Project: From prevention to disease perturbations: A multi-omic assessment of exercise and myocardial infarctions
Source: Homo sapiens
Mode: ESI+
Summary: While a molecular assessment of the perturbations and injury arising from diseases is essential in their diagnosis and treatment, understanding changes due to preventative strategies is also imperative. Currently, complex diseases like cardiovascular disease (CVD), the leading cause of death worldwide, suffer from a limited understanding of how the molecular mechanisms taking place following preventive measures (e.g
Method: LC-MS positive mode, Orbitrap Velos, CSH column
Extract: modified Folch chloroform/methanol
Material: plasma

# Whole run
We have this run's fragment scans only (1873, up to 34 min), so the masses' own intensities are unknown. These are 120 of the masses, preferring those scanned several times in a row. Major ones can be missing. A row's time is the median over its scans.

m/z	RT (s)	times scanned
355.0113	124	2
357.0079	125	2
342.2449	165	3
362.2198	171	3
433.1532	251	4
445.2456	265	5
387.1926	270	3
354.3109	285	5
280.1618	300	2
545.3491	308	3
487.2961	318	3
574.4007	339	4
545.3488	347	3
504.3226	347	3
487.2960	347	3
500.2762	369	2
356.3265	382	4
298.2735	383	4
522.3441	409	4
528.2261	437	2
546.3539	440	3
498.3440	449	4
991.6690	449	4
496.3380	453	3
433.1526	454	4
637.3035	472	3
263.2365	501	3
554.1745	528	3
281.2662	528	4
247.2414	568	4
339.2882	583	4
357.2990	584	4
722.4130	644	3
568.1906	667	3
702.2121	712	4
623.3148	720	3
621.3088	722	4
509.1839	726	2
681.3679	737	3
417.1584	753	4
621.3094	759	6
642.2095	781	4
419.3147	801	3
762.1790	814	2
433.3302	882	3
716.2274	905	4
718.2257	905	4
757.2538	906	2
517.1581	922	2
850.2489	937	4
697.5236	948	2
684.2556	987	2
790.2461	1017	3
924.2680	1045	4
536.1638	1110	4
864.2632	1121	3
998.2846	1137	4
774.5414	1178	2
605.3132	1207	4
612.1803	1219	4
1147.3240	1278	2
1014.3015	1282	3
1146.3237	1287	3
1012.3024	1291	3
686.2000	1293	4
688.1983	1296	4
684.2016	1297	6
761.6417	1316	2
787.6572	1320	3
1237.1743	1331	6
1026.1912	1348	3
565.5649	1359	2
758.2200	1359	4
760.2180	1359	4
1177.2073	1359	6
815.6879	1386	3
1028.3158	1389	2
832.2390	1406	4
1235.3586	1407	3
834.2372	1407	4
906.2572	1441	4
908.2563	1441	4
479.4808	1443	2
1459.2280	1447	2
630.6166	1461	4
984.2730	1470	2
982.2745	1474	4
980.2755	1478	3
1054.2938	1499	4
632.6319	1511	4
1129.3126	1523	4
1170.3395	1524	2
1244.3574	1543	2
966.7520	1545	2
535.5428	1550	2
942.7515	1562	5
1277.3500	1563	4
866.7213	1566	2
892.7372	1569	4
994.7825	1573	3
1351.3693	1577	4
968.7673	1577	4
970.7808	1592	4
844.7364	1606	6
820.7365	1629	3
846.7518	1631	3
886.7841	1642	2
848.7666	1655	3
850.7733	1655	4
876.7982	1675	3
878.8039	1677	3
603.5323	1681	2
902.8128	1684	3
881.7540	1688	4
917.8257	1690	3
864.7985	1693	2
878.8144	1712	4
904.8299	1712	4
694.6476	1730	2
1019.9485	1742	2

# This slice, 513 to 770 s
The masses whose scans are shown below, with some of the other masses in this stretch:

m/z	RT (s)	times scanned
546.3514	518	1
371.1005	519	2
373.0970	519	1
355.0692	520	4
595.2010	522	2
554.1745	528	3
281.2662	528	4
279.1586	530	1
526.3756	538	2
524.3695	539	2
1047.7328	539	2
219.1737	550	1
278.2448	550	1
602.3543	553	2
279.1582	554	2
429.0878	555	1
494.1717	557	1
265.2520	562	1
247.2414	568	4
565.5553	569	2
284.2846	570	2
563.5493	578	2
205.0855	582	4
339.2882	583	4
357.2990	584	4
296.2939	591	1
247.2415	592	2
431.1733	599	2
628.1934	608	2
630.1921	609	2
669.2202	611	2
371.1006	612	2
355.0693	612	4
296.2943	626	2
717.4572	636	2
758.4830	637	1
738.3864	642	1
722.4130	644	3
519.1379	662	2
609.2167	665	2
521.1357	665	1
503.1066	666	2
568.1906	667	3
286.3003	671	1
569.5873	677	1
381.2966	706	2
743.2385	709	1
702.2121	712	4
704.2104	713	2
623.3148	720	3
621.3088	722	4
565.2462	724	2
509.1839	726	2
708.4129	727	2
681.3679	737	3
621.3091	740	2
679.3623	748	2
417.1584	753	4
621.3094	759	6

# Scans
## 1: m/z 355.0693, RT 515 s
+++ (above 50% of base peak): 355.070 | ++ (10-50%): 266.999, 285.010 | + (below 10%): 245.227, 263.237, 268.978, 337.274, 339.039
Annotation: Reads as siloxane background ion.

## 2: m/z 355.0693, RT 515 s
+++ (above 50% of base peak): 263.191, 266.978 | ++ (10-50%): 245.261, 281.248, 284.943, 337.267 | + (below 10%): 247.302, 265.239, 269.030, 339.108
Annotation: Reads as inorganic or metal-containing ion. A better scan would help confirm this.

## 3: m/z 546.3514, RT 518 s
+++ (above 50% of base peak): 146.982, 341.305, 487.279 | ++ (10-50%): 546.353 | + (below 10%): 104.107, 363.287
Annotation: Likely the lipid LPC 18:0 (C26H54NO7P, [M+Na]+).
Peak formulas, by exact mass: 546.353 = C26H54NNaO7P+ precursor; 487.279 = C23H45NaO7P+; 341.305 = C21H41O3+; 146.982 = C2H5NaO4P+

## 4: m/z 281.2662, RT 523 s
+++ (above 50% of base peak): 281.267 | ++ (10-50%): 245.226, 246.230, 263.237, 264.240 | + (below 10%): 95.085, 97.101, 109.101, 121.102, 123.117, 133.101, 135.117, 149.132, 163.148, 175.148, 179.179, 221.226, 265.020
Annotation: The ion is C18H34NO+. The selected precursor is its M+1 isotope peak.

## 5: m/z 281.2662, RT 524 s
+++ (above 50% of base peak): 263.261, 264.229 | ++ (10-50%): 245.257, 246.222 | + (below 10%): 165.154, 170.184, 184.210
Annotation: A weak lead: FA 18:2 amide, C18H33NO, [M+H]+. The selected precursor is its M+1 isotope peak.

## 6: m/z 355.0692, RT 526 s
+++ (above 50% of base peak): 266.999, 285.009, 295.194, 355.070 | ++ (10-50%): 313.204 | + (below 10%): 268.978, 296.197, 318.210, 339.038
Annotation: Reads as siloxane background ion.

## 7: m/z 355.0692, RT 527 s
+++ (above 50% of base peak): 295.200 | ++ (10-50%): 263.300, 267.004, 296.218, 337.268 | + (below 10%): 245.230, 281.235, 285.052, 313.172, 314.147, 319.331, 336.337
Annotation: Reads as siloxane background ion. A better scan would help confirm this.

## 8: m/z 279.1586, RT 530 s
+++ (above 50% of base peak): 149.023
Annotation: Ion C16H23O4+, likely [M+H]+ of C16H22O4; structure open. Likely class: Benzene and substituted derivatives.
Peak formulas, by exact mass: 149.023 = C8H5O3+

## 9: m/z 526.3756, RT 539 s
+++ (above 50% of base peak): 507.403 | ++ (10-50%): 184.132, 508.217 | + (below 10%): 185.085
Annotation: Best ion formula, uncertain: C26H55NO7P+. The selected precursor is its M+2 isotope peak.

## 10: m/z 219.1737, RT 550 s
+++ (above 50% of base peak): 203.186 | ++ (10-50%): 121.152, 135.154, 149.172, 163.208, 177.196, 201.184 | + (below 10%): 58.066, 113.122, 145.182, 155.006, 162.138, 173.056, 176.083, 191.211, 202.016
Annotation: Best ion formula, uncertain: C15H23O+. A better scan would help confirm this. Much of the strong signal is not assigned to this ion.

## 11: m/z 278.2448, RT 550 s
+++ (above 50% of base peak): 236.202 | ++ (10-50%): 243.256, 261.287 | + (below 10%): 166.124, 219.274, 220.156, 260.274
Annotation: Best ion formula, uncertain: C16H33NNaO+. This ion alone may not settle the call. Much of the strong signal is not assigned to this ion.

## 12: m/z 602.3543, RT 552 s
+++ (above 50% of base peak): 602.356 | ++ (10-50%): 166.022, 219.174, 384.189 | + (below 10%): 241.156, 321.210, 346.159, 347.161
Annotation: [M+Na]+ of C34H49N3O5, probably Cn1c(=O)n(Cc2cc(C(C)(C)C)c(O)c(C(C)(C)C)c2)c(=O)n(Cc2cc(C(C)(C)C)c(O)c(C(C)(C)C)c2)c1=O.
Peak formulas, by exact mass: 602.356 = C34H49N3NaO5+ precursor; 384.189 = C19H27N3NaO4+; 321.210 = C22H27NO+•; 241.156 = C15H22NaO+; 219.174 = C15H23O+ (piece *Cc1cc(C(C)(C)C)c(O)c(C(C)(C)C)c1); 166.022 = C4H5N3NaO3+
Candidates for C34H49N3O5 [M+Na]+, with the chance of each: Cn1c(=O)n(Cc2cc(C(C)(C)C)c(O)c(C(C)(C)C)c2)c(=O)n(Cc2cc(C(C)(C)C)c(O)c(C(C)(C)C)c2)c1=O 77%; something else 23%

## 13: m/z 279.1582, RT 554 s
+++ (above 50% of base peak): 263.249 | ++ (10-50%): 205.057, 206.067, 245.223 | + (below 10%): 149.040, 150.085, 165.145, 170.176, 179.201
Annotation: The ion is C16H23O4+. A better scan would help confirm this. Much of the strong signal is not assigned to this ion.

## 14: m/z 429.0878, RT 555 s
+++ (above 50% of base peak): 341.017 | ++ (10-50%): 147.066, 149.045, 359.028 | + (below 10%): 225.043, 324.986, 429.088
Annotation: Reads as siloxane background ion.

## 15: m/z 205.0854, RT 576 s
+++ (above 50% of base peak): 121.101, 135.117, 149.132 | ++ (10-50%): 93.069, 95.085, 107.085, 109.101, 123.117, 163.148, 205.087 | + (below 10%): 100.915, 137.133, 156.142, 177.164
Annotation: The ion is C12H13O3+.

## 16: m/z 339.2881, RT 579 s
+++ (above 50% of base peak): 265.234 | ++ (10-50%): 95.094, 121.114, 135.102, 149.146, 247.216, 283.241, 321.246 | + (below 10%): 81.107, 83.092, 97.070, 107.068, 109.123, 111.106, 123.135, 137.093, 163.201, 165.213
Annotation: Best ion formula, uncertain: C21H39O3+. Much of the strong signal is not assigned to this ion.

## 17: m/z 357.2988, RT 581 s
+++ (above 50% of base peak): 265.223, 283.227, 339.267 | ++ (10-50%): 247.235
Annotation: Best ion formula, uncertain: C21H41O4+. A better scan would help confirm this. Much of the strong signal is not assigned to this ion.

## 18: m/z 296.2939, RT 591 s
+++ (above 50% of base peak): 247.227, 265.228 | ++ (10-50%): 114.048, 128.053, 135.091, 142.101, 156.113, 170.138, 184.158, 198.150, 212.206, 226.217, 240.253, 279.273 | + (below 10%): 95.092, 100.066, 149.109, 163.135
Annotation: Best ion formula, uncertain: C19H38NO+. A better scan would help confirm this. Much of the strong signal is not assigned to this ion.

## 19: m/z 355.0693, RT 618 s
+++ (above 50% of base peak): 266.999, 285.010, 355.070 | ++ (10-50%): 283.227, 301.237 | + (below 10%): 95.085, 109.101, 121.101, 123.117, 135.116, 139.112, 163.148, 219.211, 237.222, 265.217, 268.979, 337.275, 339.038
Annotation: Reads as siloxane background ion. A better scan would help confirm this.

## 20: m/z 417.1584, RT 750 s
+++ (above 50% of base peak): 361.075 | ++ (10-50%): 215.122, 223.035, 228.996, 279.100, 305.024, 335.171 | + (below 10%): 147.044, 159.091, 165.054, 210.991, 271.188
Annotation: Best ion formula, uncertain: C19H31O6P2+. A better scan would help confirm this. Much of the strong signal is not assigned to this ion.

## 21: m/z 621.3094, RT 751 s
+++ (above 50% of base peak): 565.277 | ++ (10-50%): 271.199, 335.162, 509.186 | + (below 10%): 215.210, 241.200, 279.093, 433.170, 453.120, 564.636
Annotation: The ion is C33H51O7P2+. A better scan would help confirm this. Much of the strong signal is not assigned to this ion.

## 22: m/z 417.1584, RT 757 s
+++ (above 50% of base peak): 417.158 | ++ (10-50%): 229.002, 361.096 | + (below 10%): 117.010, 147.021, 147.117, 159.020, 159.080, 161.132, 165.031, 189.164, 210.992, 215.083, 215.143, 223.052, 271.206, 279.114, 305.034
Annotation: [M+H]+ of C19H30O6P2; best candidate, uncertain: CC(C)(C)c1ccc(OP2OCC3(COP(O)OC3)CO2)c(C(C)(C)C)c1.
Peak formulas, by exact mass: 417.158 = C19H31O6P2+ precursor; 361.096 = C15H23O6P2+; 305.034 = C11H15O6P2+; 279.114 = C15H20O3P+; 229.002 = C5H11O6P2+; 223.052 = C11H12O3P+; 215.143 = C15H19O+; 215.083 = C10H16O3P+; 210.992 = C5H9O5P2+; 189.164 = C14H21+; 161.132 = C12H17+; 159.080 = C11H11O+; 159.020 = C6H8O3P+; 147.117 = C11H15+; 147.021 = C5H8O3P+
Candidates for C19H30O6P2 [M+H]+, with the chance of each: CC(C)(C)c1ccc(OP2OCC3(COP(O)OC3)CO2)c(C(C)(C)C)c1 58%; something else 42%

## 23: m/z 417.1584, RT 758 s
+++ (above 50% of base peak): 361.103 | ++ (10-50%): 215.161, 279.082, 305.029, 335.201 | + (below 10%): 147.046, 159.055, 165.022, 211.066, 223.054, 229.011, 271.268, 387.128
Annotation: Best ion formula, uncertain: C19H31O6P2+. A better scan would help confirm this. Much of the strong signal is not assigned to this ion.

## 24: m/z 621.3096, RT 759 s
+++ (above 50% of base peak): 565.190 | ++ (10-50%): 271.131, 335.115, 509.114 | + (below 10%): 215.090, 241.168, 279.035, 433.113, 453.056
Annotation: The ion is C33H51O7P2+. A better scan would help confirm this. Much of the strong signal is not assigned to this ion.

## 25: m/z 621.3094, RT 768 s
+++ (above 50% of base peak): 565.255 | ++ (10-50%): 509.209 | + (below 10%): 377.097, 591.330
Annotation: The ion is C33H51O7P2+. A better scan would help confirm this. Much of the strong signal is not assigned to this ion.

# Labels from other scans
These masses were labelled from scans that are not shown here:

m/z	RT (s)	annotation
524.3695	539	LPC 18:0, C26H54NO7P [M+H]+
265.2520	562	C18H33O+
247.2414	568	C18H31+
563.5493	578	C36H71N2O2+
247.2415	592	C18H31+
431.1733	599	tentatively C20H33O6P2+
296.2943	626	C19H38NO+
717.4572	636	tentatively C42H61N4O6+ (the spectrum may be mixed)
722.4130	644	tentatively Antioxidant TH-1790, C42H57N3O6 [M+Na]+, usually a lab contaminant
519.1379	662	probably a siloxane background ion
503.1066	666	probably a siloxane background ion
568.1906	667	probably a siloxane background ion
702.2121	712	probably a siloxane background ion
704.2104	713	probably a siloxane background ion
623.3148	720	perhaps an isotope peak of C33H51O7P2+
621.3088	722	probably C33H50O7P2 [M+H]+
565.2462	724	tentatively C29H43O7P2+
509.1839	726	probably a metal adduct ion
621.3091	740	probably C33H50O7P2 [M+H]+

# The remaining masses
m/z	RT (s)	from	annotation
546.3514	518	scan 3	likely LPC 18:0, C26H54NO7P [M+Na]+
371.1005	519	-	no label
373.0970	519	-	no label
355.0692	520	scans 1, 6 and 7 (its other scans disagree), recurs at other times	probably a siloxane background ion (perhaps background, or a peak's tail)
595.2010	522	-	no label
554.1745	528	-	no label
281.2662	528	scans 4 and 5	perhaps an isotope peak of C18H34NO+
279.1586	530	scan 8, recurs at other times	probably C16H22O4 [M+H]+ (perhaps background, or a peak's tail)
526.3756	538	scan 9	perhaps an isotope peak of C26H55NO7P+
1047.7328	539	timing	probably [2M+H]+ of the molecule that gives 524.3695 (LPC 18:0)
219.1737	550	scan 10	tentatively C15H23O+ (the spectrum may be mixed)
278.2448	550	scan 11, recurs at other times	tentatively C16H33NNaO+ (the spectrum may be mixed) (perhaps background, or a peak's tail)
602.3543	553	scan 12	likely Cn1c(=O)n(Cc2cc(C(C)(C)C)c(O)c(C(C)(C)C)c2)c(=O)n(Cc2cc(C(C)(C)C)c(O)c(C(C)(C)C)c2)c1=O, C34H49N3O5 [M+Na]+, usually a lab contaminant
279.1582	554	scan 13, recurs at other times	probably C16H23O4+ (the spectrum may be mixed) (perhaps background, or a peak's tail)
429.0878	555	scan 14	probably a siloxane background ion
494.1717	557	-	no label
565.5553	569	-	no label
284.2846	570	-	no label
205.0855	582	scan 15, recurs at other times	probably C12H13O3+ (perhaps background, or a peak's tail)
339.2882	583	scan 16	tentatively C21H39O3+ (the spectrum may be mixed)
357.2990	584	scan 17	tentatively C21H41O4+ (the spectrum may be mixed)
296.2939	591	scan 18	tentatively C19H38NO+ (the spectrum may be mixed)
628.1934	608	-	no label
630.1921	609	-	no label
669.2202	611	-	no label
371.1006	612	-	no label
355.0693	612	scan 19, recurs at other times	probably a siloxane background ion (perhaps background, or a peak's tail)
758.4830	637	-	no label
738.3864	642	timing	probably [M+K]+ of the molecule that gives 722.4130 (tentatively Antioxidant TH-1790), usually a lab contaminant
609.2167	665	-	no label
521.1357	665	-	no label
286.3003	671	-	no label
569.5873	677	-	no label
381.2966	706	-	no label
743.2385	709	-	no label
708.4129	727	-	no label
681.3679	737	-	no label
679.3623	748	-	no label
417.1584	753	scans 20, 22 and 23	tentatively CC(C)(C)c1ccc(OP2OCC3(COP(O)OC3)CO2)c(C(C)(C)C)c1, C19H30O6P2 [M+H]+, usually a lab contaminant
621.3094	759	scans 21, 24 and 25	probably C33H51O7P2+ (the spectrum may be mixed)

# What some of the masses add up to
- At 539 s, 2 masses probably come from one molecule, LPC 18:0 (C26H54NO7P): 524.3695 [M+H]+ and 1047.7328 [2M+H]+.
- At 644 s, 2 masses probably come from one molecule, tentatively Antioxidant TH-1790 (C42H57N3O6), usually a lab contaminant: 722.4130 [M+Na]+ and 738.3864 [M+K]+.